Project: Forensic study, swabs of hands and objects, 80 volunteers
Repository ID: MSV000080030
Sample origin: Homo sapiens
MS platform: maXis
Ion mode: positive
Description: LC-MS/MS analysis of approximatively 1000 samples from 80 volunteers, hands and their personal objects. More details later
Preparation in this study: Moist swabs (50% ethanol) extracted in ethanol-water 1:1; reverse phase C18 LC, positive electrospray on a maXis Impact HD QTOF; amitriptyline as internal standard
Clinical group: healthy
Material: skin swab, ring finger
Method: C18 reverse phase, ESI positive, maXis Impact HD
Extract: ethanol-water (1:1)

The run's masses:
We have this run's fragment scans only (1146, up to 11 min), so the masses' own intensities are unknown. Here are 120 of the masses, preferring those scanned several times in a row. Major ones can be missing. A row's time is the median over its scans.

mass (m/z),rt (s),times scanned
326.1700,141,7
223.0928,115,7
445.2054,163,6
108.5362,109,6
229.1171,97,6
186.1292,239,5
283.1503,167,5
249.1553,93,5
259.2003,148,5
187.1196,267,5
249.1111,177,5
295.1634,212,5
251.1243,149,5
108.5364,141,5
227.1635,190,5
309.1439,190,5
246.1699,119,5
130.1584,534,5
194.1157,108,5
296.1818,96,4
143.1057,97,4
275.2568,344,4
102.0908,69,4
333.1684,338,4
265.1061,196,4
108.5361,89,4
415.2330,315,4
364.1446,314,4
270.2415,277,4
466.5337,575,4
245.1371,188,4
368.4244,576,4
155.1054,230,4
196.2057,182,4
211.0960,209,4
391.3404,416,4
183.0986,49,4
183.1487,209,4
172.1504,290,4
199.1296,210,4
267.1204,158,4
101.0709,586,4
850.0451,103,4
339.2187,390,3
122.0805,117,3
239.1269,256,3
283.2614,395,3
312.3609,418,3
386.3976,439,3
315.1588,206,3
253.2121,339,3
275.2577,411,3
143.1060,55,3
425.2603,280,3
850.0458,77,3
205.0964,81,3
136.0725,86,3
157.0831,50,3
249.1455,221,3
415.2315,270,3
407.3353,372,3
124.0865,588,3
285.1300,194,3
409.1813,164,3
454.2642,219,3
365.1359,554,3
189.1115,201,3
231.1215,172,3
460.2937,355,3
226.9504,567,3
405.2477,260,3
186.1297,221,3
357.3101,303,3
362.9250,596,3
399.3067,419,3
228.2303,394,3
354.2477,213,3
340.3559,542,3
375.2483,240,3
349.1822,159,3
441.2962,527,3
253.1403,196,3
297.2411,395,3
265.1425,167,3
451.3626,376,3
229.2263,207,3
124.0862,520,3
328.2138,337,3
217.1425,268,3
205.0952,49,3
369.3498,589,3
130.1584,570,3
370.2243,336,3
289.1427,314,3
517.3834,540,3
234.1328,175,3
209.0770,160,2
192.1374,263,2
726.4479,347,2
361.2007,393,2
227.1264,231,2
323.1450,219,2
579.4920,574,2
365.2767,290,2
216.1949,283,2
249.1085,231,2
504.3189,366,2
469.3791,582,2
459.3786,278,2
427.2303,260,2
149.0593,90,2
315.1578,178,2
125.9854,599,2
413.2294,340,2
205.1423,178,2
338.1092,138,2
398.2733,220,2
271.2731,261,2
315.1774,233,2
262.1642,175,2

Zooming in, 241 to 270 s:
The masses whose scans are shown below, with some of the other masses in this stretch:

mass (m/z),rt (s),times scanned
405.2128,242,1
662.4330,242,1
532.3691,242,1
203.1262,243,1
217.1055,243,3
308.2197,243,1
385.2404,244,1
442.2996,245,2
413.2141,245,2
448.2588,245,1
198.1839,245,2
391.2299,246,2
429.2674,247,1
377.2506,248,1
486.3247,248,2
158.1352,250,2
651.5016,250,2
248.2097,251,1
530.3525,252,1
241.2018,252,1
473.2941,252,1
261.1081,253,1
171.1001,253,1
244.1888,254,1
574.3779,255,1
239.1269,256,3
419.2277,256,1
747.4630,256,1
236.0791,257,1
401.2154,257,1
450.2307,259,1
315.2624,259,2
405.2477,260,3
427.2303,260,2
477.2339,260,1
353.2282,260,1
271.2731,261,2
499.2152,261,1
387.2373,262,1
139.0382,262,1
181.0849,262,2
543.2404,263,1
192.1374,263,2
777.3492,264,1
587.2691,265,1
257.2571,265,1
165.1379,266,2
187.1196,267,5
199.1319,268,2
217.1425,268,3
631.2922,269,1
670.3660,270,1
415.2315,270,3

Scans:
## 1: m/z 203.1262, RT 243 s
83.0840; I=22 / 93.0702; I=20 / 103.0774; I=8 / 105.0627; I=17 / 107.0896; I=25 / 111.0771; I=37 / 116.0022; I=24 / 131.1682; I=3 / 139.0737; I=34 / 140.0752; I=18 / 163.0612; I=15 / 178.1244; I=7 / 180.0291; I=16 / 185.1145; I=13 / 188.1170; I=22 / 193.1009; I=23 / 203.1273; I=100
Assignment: The ion is C10H19O4+. This scan alone may not settle the call. Some main peaks are unassigned, so the spectrum may be mixed.

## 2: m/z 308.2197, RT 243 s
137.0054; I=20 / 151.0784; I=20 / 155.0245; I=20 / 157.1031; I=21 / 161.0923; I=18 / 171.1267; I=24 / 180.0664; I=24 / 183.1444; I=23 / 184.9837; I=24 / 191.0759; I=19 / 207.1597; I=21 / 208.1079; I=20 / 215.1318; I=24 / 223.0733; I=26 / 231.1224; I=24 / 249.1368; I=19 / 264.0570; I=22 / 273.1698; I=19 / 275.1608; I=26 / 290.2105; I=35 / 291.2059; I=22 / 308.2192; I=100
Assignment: Best ion formula, uncertain: C18H30NO3+. This scan alone may not settle the call. Some main peaks are unassigned, so the spectrum may be mixed.

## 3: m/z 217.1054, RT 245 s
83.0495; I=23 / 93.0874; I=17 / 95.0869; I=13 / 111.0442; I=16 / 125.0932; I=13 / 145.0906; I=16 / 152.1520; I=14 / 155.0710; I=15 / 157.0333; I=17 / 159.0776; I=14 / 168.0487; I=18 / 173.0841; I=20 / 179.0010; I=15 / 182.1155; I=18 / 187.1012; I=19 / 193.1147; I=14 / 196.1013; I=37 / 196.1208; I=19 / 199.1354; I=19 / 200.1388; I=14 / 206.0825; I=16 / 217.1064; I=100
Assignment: Best ion formula, uncertain: C10H17O5+. The call may need more than this one scan. Some main peaks are unassigned, so the spectrum may be mixed.

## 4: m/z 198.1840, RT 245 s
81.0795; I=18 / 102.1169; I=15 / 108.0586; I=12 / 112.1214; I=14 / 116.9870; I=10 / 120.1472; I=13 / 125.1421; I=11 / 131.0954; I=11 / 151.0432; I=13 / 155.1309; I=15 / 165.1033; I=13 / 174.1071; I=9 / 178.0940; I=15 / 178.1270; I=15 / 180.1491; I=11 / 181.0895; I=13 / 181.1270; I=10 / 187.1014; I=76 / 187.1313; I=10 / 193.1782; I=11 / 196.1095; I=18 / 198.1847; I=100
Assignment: Best ion formula, uncertain: C12H24NO+. This scan alone may not settle the call. Some main peaks are unassigned, so the spectrum may be mixed.

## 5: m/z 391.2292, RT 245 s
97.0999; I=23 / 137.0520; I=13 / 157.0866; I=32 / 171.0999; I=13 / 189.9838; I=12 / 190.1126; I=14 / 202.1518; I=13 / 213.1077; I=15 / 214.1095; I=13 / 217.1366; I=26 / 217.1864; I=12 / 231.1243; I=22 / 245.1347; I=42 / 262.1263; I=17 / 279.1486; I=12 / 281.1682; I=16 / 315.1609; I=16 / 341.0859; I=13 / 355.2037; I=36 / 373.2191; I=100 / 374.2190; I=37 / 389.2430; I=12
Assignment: Best ion formula, uncertain: C20H33F2O5+. This scan alone may not settle the call.

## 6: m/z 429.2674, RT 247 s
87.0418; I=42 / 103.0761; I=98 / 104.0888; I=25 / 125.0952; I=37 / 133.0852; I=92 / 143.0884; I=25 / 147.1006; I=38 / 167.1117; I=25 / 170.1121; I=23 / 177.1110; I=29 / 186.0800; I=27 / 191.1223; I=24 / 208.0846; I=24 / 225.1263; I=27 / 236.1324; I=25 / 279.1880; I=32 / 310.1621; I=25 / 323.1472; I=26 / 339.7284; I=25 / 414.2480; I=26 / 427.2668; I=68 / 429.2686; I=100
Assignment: Best ion formula, uncertain: C19H41O10+. Some main peaks are unassigned, so the spectrum may be mixed.

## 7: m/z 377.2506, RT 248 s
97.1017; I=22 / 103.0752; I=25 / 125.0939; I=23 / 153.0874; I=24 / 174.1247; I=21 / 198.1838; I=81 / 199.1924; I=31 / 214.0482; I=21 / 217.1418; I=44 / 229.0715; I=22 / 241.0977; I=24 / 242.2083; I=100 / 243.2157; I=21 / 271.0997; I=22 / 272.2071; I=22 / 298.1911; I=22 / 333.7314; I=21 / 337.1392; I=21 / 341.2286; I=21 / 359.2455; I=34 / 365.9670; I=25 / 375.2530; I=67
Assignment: Precursor loses 2 H2O to 341.2286. Small ions: 97.1017 C7H13+.

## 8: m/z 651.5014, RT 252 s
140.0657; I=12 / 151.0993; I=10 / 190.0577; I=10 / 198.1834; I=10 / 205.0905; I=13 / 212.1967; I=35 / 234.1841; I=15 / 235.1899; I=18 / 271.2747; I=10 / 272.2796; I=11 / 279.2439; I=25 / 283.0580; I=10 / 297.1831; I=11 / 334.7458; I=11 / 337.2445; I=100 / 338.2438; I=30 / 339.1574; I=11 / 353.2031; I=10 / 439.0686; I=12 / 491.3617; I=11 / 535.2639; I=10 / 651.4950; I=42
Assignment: Best ion formula, uncertain: C34H68N4NaO6+. Another ion of the same compound would help confirm this. Estimated probability 0.62.
Peak assignments: 205.0905 C4H14N4NaO4+; 234.1841 C15H24NO+; 271.2747 C16H35N2O+; 279.2439 C17H31N2O+; 353.2031 C16H30N2NaO5+; 651.4950 precursor

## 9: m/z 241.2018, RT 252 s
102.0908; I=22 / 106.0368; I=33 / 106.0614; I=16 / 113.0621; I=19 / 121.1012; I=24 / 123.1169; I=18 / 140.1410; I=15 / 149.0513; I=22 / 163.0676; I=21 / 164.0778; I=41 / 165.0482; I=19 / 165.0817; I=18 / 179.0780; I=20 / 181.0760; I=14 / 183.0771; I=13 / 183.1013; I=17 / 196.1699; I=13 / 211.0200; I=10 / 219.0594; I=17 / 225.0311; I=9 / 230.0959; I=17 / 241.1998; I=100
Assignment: Unassigned.

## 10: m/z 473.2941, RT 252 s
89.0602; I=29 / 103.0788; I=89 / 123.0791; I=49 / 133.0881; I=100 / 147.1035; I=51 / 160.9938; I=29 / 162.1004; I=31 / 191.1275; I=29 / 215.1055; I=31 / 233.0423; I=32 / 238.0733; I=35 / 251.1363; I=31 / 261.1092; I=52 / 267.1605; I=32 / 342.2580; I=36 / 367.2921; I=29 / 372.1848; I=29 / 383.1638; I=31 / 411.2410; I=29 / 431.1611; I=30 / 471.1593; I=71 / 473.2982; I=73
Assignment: Small ions: 89.0602 C4H9O2+. Commonly read as 89.0602 (polyethylene glycol unit), though other structures fit.

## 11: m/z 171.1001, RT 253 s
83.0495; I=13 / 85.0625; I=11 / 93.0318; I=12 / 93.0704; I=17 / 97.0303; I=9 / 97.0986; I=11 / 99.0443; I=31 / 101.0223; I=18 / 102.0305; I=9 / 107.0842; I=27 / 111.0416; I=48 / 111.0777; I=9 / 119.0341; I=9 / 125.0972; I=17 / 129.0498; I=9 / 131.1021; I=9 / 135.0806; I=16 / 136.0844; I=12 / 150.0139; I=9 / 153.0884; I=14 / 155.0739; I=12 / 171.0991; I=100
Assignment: Precursor loses CH2O2 + H2O to 107.0842. Small ions: 99.0443 C5H7O2+, 93.0704 C7H9+, 83.0495 C5H7O+.

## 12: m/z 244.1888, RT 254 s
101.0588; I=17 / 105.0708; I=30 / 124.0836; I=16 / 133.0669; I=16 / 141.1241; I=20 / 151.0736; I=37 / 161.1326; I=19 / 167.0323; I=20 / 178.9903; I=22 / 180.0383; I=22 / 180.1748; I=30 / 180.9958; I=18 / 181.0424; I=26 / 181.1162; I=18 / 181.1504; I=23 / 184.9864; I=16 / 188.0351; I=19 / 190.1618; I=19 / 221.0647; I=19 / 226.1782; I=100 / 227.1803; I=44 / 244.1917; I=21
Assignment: Best ion formula, uncertain: C13H26NO3+. Some main peaks are unassigned, so the spectrum may be mixed.

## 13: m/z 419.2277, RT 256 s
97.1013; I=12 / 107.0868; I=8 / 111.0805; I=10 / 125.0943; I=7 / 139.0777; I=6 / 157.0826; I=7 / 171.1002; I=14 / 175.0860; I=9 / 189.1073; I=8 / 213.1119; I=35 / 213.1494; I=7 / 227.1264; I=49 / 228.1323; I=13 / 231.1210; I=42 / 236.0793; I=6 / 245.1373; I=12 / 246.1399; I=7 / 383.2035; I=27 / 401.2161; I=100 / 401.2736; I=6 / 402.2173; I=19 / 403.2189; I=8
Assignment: Best ion formula, uncertain: C20H35O9+.
Peak assignments: 97.1013 C7H13+; 111.0805 C7H11O+; 171.1002 C9H15O3+; 213.1119 C11H17O4+; 227.1264 C12H19O4+ (C8H16O5 lost); 231.1210 C11H19O5+ (C9H16O4 lost); 245.1373 C12H21O5+ (C8H14O4 lost); 383.2035 C20H31O7+ (2 H2O lost); 401.2161 C20H33O8+ (H2O lost)

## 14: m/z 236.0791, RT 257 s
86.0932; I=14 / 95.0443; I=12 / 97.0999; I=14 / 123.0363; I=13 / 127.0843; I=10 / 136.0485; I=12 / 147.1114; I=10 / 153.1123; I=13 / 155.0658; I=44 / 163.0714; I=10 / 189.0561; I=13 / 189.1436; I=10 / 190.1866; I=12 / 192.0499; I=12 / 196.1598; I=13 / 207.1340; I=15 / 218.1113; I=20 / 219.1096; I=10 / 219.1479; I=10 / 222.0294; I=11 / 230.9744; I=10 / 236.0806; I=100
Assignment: Small ions: 147.1114 C6H15N2O2+.

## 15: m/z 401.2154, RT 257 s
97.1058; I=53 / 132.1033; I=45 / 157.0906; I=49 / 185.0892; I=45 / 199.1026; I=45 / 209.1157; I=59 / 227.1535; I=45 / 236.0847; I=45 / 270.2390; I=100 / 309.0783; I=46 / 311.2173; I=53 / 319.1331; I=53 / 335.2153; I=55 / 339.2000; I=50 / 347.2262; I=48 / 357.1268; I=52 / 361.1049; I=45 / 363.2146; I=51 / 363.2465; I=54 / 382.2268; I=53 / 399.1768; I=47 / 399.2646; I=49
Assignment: Best ion formula, uncertain: C20H33O8+. Another ion of the same compound would help confirm this. Some main peaks are unassigned, so the spectrum may be mixed.

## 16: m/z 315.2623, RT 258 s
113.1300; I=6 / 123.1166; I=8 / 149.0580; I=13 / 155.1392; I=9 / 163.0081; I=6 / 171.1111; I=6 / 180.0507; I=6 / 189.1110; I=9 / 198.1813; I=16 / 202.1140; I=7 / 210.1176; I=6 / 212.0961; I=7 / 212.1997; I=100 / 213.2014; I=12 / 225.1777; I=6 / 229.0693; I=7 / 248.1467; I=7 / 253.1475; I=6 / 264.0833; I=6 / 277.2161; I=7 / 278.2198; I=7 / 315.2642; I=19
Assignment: Best ion formula, uncertain: C17H35N2O3+. This scan alone may not settle the call. Estimated probability 0.70.
Structure candidates for C17H34N2O3 [M+H]+, most likely first: 2-[3-(decanoylamino)propyl-dimethylazaniumyl]acetate, CCCCCCCCCC(=O)NCCC[N+](C)(C)CC(=O)[O-] 0.33; none of these 0.67
Peak assignments: 123.1166 C9H15+ (C8H20N2O3 lost); 171.1111 C8H15N2O2+ (C9H20O lost); 212.1997 C13H26NO+ (C4H9NO2 lost); 315.2642 precursor

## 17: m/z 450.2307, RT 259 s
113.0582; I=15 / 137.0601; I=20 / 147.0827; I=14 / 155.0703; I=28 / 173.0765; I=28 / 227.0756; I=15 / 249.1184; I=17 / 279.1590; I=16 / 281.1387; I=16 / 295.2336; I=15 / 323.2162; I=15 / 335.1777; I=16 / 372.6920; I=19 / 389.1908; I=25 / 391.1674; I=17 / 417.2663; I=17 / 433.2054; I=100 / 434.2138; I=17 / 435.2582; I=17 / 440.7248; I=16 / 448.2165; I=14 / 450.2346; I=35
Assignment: Best ion formula, uncertain: C20H36NO10+. This scan alone may not settle the call.

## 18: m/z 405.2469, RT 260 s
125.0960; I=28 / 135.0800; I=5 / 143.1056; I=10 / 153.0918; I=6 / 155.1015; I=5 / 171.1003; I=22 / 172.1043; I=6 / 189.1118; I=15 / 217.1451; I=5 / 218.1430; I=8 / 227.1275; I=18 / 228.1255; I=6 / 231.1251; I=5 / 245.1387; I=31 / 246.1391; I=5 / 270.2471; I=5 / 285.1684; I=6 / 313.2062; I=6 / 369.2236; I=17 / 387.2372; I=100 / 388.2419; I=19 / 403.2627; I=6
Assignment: Best ion formula, uncertain: C20H37O8+.
Peak assignments: 125.0960 C8H13O+; 135.0800 C9H11O+; 143.1056 C8H15O2+; 171.1003 C9H15O3+; 189.1118 C9H17O4+; 227.1275 C12H19O4+ (C8H18O4 lost); 245.1387 C12H21O5+ (C8H16O3 lost); 285.1684 C15H25O5+ (C5H12O3 lost); 369.2236 C20H33O6+ (2 H2O lost); 387.2372 C20H35O7+ (H2O lost)

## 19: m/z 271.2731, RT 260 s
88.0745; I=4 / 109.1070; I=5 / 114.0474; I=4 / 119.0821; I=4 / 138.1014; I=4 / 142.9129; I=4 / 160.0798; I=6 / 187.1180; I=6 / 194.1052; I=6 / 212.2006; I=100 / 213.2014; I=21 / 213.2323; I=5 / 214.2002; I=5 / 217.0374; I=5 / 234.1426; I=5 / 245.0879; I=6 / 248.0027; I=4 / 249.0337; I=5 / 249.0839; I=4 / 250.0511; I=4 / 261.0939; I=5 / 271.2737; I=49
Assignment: Ranked ion formulas (unconfirmed): C16H35N2O+, score 0.09. Precursor loses C3H9N to 212.2006.

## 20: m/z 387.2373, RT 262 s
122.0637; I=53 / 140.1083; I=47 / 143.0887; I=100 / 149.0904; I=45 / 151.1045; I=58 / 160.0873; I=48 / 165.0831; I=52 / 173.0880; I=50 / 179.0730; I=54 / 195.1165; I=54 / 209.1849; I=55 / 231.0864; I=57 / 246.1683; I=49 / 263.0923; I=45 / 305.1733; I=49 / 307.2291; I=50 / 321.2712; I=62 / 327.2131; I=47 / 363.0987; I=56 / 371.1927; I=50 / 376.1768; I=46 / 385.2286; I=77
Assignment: Best ion formula, uncertain: C20H35O7+. Another ion of the same compound would help confirm this. Some main peaks are unassigned, so the spectrum may be mixed.

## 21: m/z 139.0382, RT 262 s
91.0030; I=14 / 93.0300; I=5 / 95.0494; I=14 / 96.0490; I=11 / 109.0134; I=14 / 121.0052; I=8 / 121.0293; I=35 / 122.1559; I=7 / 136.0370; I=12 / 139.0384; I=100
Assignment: C7H7O3+; most likely C7H6O3 as [M+H]+. No structure assigned.

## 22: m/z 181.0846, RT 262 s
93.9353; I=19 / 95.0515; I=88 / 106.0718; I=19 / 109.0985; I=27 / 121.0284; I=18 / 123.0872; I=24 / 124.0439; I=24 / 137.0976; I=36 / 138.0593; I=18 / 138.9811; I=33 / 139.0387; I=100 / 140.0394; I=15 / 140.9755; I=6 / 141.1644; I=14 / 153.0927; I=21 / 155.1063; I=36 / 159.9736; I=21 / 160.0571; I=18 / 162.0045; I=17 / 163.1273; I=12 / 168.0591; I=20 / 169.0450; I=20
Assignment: C10H13O3+; most likely C10H12O3 as [M+H]+. No structure assigned. Some main peaks are unassigned, so the spectrum may be mixed.

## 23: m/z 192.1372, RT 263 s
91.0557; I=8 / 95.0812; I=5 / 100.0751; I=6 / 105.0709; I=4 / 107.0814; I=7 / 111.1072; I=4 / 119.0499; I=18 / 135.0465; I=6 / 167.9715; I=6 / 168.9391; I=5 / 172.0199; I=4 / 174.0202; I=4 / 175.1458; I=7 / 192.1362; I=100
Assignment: C12H18NO+; most likely C12H17NO as [M+H]+. No structure assigned.

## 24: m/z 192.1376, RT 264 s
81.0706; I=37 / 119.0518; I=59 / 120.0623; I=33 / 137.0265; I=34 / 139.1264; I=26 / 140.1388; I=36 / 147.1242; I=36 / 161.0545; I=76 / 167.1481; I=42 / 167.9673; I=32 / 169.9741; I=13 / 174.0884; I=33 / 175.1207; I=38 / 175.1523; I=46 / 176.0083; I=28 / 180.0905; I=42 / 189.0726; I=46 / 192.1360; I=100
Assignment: Small ions: 81.0706 C6H9+.

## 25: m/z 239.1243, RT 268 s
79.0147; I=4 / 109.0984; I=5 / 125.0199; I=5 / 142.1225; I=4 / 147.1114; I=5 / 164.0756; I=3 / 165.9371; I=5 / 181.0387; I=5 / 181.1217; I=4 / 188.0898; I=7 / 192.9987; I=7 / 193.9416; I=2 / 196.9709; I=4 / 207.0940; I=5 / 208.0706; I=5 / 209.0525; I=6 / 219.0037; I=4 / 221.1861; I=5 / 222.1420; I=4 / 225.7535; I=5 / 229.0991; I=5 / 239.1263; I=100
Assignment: The ion is C11H20NaO4+. Another ion of the same compound would help confirm this.

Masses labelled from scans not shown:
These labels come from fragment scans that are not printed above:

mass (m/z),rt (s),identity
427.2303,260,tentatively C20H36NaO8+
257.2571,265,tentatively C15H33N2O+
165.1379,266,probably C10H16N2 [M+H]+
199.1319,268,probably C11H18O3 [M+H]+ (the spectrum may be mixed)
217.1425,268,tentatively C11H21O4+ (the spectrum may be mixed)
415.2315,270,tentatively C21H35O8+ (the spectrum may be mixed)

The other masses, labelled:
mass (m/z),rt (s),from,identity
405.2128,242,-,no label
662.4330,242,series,"likely an ethoxylated polymer, one of a series with steps of C2H4O"
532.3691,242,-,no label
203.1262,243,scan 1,probably C10H19O4+ (the spectrum may be mixed)
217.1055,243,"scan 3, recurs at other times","tentatively C10H17O5+ (the spectrum may be mixed) (perhaps background, or a peak's tail)"
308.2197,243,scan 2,tentatively C18H30NO3+ (the spectrum may be mixed)
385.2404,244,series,"likely an ethoxylated polymer, one of a series with steps of C2H4O"
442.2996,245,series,"likely an ethoxylated polymer, one of a series with steps of C2H4O"
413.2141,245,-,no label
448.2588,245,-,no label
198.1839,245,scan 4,tentatively C12H24NO+ (the spectrum may be mixed)
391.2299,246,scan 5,tentatively C20H33F2O5+
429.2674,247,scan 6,"tentatively C19H41O10+ (the spectrum may be mixed), in a PEG-type series, so probably a contaminant"
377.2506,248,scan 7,no label
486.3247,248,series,"likely an ethoxylated polymer, one of a series with steps of C2H4O"
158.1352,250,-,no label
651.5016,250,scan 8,tentatively C34H68N4NaO6+
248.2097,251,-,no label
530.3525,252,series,"likely an ethoxylated polymer, one of a series with steps of C2H4O"
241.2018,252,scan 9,no label
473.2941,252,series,"likely an ethoxylated polymer, one of a series with steps of C2H4O"
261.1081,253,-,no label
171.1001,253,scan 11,no label
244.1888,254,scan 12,tentatively C13H26NO3+ (the spectrum may be mixed)
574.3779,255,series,"likely an ethoxylated polymer, one of a series with steps of C2H4O"
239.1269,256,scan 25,probably C11H20NaO4+
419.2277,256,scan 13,tentatively C20H35O9+
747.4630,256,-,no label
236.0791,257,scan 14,no label
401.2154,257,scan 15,tentatively C20H33O8+ (the spectrum may be mixed)
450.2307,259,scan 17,tentatively C20H36NO10+
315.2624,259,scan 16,tentatively C17H35N2O3+
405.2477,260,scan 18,tentatively C20H37O8+
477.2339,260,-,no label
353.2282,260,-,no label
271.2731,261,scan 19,no label
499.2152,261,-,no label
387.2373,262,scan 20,tentatively C20H35O7+ (the spectrum may be mixed)
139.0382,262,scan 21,probably C7H6O3 [M+H]+
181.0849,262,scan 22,probably C10H12O3 [M+H]+ (the spectrum may be mixed)
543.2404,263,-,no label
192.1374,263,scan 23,probably C12H17NO [M+H]+
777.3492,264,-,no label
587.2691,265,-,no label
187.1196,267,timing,probably [M+Na]+ of the molecule that gives 165.1379 (C10H16N2)
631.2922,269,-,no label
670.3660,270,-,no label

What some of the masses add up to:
- At 266 s, 2 masses probably come from one molecule, C10H16N2: 165.1379 [M+H]+ and 187.1196 [M+Na]+.